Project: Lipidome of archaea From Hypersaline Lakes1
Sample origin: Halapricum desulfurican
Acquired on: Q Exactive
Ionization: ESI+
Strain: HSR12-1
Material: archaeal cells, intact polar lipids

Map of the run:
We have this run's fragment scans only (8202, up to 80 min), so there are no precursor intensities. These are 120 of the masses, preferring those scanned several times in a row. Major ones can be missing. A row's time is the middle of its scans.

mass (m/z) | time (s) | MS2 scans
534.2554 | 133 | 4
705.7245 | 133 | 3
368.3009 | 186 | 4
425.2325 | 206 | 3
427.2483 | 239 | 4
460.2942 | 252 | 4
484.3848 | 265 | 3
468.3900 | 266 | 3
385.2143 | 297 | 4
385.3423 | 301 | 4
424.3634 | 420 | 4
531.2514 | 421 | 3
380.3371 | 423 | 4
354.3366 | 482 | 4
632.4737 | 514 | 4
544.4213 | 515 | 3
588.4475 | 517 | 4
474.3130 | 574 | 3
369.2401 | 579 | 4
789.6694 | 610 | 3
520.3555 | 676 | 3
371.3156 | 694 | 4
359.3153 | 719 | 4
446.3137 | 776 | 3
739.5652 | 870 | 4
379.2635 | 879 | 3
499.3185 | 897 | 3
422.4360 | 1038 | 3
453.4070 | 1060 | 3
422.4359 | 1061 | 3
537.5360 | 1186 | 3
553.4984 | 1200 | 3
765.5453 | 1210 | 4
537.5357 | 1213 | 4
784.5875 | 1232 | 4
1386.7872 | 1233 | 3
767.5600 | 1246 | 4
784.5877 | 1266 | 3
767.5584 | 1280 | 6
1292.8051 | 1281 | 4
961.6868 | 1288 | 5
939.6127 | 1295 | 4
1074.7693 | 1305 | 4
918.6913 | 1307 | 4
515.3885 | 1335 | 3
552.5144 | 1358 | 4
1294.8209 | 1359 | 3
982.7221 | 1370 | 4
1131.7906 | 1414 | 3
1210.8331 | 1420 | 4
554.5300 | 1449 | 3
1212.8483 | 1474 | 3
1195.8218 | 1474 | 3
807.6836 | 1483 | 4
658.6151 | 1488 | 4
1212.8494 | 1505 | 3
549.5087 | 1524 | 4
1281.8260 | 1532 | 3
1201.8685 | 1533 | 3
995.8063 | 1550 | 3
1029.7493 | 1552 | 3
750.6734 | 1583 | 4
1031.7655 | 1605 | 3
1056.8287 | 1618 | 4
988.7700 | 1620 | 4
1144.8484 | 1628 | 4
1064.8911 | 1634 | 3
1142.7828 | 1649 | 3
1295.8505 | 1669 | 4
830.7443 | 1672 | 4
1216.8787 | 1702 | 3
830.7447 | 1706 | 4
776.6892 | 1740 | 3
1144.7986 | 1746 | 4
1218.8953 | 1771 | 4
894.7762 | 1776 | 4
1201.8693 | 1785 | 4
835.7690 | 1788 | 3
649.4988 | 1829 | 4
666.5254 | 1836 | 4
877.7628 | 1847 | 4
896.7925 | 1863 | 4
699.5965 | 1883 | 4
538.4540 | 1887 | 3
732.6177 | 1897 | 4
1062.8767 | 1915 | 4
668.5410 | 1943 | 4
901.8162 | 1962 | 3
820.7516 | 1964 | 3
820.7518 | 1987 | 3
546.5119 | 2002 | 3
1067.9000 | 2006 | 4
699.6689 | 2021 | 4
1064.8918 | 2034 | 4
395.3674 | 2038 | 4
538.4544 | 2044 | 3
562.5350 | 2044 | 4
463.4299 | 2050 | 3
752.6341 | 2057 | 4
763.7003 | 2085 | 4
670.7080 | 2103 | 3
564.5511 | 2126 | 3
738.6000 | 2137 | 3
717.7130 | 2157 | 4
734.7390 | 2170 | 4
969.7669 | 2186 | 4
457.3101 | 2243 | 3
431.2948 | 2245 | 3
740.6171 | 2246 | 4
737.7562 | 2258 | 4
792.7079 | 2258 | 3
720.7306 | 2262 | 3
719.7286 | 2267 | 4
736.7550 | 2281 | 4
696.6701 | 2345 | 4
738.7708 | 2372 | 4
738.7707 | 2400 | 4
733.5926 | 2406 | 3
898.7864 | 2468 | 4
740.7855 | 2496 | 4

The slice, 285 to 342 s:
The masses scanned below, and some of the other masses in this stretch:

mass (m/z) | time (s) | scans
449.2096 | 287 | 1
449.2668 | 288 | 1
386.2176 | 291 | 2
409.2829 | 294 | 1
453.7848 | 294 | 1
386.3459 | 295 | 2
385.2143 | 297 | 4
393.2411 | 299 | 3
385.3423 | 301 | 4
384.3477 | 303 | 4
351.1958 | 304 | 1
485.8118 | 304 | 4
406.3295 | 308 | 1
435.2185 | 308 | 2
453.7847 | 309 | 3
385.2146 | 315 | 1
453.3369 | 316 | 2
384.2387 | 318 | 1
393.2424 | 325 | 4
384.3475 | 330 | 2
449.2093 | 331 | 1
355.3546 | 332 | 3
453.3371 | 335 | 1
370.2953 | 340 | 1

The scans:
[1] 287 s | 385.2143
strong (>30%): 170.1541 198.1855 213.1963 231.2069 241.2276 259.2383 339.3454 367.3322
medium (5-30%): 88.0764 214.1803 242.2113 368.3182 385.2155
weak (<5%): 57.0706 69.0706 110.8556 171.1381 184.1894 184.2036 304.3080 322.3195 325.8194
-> The ion is C22H34KO3+. Another ion of the same compound would help confirm this. Much of the strong signal is not assigned to this ion.

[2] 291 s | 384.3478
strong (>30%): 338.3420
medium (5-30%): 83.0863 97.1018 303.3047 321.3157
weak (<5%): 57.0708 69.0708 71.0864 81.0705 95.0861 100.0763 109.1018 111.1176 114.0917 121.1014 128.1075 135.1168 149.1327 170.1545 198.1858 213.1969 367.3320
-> The ion is C23H46NO3+.

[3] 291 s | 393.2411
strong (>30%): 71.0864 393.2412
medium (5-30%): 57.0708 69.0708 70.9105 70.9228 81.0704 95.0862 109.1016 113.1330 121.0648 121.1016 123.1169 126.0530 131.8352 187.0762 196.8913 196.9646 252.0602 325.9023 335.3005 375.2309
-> A weak lead: LPA 16:0, C19H39O7P, [M+H-H2O]+. (p = 0.56).
Peak formulas, by exact mass:
  57.0708 C4H9+
  69.0708 C5H9+
  71.0864 C5H11+
  81.0704 C6H9+
  95.0862 C7H11+
  109.1016 C8H13+
  113.1330 C8H17+
  121.0648 C8H9O+
  121.1016 C9H13+
  123.1169 C9H15+
  187.0762 C12H11O2+
  375.2309 C19H36O5P+ (loss of H2O)
  393.2412 C19H38O6P+ (precursor)

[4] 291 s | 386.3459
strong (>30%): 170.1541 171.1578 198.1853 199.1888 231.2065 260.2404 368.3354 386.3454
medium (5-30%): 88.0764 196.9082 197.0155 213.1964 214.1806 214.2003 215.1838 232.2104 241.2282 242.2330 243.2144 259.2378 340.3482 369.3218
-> Ion formula probably C22H45N2O3+. What was isolated is the M+1 isotope of that ion.

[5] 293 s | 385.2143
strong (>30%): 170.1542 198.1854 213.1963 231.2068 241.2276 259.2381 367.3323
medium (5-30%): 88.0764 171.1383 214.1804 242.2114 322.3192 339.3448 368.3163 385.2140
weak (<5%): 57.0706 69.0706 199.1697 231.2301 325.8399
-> The ion is C22H34KO3+. Another ion of the same compound would help confirm this. Much of the strong signal is not assigned to this ion.

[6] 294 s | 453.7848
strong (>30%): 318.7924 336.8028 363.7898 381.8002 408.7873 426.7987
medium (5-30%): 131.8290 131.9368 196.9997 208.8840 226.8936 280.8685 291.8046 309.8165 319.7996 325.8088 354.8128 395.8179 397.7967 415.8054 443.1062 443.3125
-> Likely inorganic or metal-containing ion. (p = 0.80)

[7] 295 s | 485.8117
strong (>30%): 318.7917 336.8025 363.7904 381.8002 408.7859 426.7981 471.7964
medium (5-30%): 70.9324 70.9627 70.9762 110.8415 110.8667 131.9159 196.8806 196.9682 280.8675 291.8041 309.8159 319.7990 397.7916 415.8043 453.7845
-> Likely inorganic or metal-containing ion. (p = 0.80)

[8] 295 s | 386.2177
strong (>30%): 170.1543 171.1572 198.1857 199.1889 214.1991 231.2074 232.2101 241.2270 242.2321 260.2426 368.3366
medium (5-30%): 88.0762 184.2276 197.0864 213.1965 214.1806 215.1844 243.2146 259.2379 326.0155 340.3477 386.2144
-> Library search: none. No formula scored well. Small ions: 170.1543 C10H20NO+, 88.0762 C4H10NO+.

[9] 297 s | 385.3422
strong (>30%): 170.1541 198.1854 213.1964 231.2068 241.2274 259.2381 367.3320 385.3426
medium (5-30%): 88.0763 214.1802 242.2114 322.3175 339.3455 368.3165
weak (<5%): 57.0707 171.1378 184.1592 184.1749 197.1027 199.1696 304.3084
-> C22H45N2O3+; most likely C22H44N2O3 as [M+H]+. No structure assigned. (p = 0.91).
Peak formulas, by exact mass:
  88.0763 C4H10NO+
  170.1541 C10H20NO+
  198.1854 C12H24NO+
  199.1696 C12H23O2+
  213.1964 C12H25N2O+
  214.1802 C12H24NO2+
  231.2068 C12H27N2O2+
  368.3165 C22H42NO3+ (loss of NH3)
  385.3426 C22H45N2O3+ (precursor)

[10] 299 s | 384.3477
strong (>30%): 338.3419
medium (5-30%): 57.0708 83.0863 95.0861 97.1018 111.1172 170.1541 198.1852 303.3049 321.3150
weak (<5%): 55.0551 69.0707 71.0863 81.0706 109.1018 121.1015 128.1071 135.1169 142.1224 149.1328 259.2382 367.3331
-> The ion is C23H46NO3+.

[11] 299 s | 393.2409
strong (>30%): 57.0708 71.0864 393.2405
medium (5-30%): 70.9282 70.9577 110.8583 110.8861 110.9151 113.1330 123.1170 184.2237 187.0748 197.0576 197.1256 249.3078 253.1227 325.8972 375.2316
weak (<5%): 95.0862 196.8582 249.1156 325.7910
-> A weak lead: LPA 16:0, C19H39O7P, [M+H-H2O]+. (p = 0.56).
Peak formulas, by exact mass:
  57.0708 C4H9+
  71.0864 C5H11+
  95.0862 C7H11+
  113.1330 C8H17+
  123.1170 C9H15+
  187.0748 C5H16O5P+
  197.0576 C6H14O5P+
  375.2316 C19H36O5P+ (loss of H2O)
  393.2405 C19H38O6P+ (precursor)

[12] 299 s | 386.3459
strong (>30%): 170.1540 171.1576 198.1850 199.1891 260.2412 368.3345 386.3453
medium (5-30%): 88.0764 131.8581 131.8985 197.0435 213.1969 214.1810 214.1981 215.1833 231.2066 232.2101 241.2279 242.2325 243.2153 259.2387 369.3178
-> Ion formula probably C22H45N2O3+. What was isolated is the M+1 isotope of that ion.

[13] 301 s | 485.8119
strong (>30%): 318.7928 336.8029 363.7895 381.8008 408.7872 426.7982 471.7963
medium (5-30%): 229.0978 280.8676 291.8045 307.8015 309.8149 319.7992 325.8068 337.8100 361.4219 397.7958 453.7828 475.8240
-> Likely inorganic or metal-containing ion. (p = 0.80)

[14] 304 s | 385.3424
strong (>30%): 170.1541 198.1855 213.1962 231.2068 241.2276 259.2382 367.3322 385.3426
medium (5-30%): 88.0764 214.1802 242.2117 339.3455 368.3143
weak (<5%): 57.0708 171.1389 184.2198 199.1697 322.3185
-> C22H45N2O3+; most likely C22H44N2O3 as [M+H]+. No structure assigned. (p = 0.91).
Peak formulas, by exact mass:
  88.0764 C4H10NO+
  170.1541 C10H20NO+
  198.1855 C12H24NO+
  199.1697 C12H23O2+
  213.1962 C12H25N2O+
  214.1802 C12H24NO2+
  231.2068 C12H27N2O2+
  241.2276 C14H29N2O+
  242.2117 C14H28NO2+
  385.3426 C22H45N2O3+ (precursor)

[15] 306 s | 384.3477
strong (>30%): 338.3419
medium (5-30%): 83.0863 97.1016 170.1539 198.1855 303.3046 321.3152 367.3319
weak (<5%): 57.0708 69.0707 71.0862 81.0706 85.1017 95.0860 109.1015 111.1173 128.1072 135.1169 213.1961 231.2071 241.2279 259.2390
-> The ion is C23H46NO3+.

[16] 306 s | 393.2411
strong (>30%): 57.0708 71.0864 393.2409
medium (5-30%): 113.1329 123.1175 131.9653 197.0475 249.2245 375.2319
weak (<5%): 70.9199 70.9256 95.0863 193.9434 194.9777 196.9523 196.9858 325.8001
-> A weak lead: LPA 16:0, C19H39O7P, [M+H-H2O]+. This scan alone may not settle the call. (p = 0.52).
Peak formulas, by exact mass:
  57.0708 C4H9+
  71.0864 C5H11+
  95.0863 C7H11+
  113.1329 C8H17+
  123.1175 C9H15+
  375.2319 C19H36O5P+ (loss of H2O)
  393.2409 C19H38O6P+ (precursor)

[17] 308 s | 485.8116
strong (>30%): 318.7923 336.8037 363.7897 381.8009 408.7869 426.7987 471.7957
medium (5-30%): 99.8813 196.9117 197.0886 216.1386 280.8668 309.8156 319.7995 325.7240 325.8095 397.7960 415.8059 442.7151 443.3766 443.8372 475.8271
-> Likely inorganic or metal-containing ion. (p = 0.80)

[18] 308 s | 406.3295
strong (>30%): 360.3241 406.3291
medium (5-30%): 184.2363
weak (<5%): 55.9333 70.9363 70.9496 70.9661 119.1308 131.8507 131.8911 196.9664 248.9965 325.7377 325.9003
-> The ion is C23H45NNaO3+. Another ion of the same compound would help confirm this.

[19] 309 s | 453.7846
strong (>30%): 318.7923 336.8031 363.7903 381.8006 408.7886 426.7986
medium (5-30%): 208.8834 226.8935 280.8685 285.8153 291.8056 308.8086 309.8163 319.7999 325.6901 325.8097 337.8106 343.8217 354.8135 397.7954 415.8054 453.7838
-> Likely inorganic or metal-containing ion. (p = 0.80)

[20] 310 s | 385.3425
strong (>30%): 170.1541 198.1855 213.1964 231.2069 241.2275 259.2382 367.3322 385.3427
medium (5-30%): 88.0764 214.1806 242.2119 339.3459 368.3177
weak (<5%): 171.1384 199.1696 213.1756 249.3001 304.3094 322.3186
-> C22H45N2O3+; most likely C22H44N2O3 as [M+H]+. No structure assigned. (p = 0.91).
Peak formulas, by exact mass:
  88.0764 C4H10NO+
  170.1541 C10H20NO+
  171.1384 C10H19O2+
  198.1855 C12H24NO+
  213.1964 C12H25N2O+
  214.1806 C12H24NO2+
  231.2069 C12H27N2O2+
  242.2119 C14H28NO2+
  368.3177 C22H42NO3+ (loss of NH3)
  385.3427 C22H45N2O3+ (precursor)

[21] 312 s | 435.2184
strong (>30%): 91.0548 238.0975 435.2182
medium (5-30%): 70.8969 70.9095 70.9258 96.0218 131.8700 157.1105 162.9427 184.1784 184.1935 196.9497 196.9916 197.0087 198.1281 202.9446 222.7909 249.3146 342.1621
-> Ion formula probably C28H27N4O+.

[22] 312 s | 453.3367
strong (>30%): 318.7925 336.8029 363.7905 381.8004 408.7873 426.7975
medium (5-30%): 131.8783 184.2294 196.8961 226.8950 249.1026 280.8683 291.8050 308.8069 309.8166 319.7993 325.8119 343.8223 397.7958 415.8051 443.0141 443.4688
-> Ion formula probably C30H45O3+. Much of the strong signal is not assigned to this ion.

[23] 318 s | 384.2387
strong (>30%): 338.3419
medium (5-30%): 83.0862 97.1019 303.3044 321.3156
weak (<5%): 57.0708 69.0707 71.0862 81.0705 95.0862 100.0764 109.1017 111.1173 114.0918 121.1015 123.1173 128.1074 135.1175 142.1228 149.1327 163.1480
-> Ion formula probably C20H34NO6+. The call may need more than this one scan. Much of the strong signal is not assigned to this ion.

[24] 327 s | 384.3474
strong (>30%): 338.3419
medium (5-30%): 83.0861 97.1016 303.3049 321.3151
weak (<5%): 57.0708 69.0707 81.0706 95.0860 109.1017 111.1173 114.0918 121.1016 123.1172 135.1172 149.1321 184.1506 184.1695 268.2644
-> The ion is C23H46NO3+.

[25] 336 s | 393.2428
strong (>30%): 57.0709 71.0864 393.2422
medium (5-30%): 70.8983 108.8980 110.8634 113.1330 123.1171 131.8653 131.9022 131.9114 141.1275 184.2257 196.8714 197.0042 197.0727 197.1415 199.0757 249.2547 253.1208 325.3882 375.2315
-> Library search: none. No formula scored well. Small ions: 123.1171 C9H15+, 113.1330 C8H17+.

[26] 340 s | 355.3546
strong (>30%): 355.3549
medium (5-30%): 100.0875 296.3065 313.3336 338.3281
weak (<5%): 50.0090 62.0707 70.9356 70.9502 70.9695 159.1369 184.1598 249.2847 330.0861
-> C19H43N6+; most likely C19H42N6 as [M+H]+. No structure assigned. (p = 0.96). Class: Organonitrogen compounds.
Peak formulas, by exact mass:
  100.0875 C4H10N3+
  296.3065 C18H38N3+ (loss of CH5N3)
  313.3336 C18H41N4+ (loss of CH2N2)
  355.3549 C19H43N6+ (precursor)
Possible structures for C19H42N6 [M+H]+ (probability):
  0.12 NC(N)=NCCCCCCCCCCCCCCCCCN=C(N)N (in silico)
  0.88 something else

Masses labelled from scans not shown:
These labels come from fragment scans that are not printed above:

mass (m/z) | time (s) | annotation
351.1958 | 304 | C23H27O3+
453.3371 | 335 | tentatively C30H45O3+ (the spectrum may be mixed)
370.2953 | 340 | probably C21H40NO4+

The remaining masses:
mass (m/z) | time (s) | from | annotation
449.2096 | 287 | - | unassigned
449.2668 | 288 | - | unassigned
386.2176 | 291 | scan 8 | unassigned
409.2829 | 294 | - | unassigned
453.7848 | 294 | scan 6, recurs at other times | probably an inorganic or metal-containing ion (perhaps background, or a peak's tail)
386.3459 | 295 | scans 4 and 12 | perhaps an isotope peak of C22H45N2O3+
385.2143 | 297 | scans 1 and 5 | probably C22H34KO3+ (the spectrum may be mixed)
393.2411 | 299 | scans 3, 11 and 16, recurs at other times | tentatively LPA 16:0, C19H39O7P [M+H-H2O]+ (perhaps background, or a peak's tail)
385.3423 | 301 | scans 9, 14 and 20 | probably C22H44N2O3 [M+H]+
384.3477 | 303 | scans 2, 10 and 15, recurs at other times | probably C23H46NO3+ (perhaps background, or a peak's tail)
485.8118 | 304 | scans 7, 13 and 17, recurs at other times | probably an inorganic or metal-containing ion (perhaps background, or a peak's tail)
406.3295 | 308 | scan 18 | probably C23H45NNaO3+
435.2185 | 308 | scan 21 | tentatively C28H27N4O+
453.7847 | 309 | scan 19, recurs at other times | probably an inorganic or metal-containing ion (perhaps background, or a peak's tail)
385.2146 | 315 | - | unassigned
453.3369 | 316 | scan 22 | tentatively C30H45O3+ (the spectrum may be mixed)
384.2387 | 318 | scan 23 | tentatively C20H34NO6+ (the spectrum may be mixed)
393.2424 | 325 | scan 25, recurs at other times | unassigned (perhaps background, or a peak's tail)
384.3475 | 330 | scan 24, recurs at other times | probably C23H46NO3+ (perhaps background, or a peak's tail)
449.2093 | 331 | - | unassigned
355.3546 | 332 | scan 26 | probably C19H42N6 [M+H]+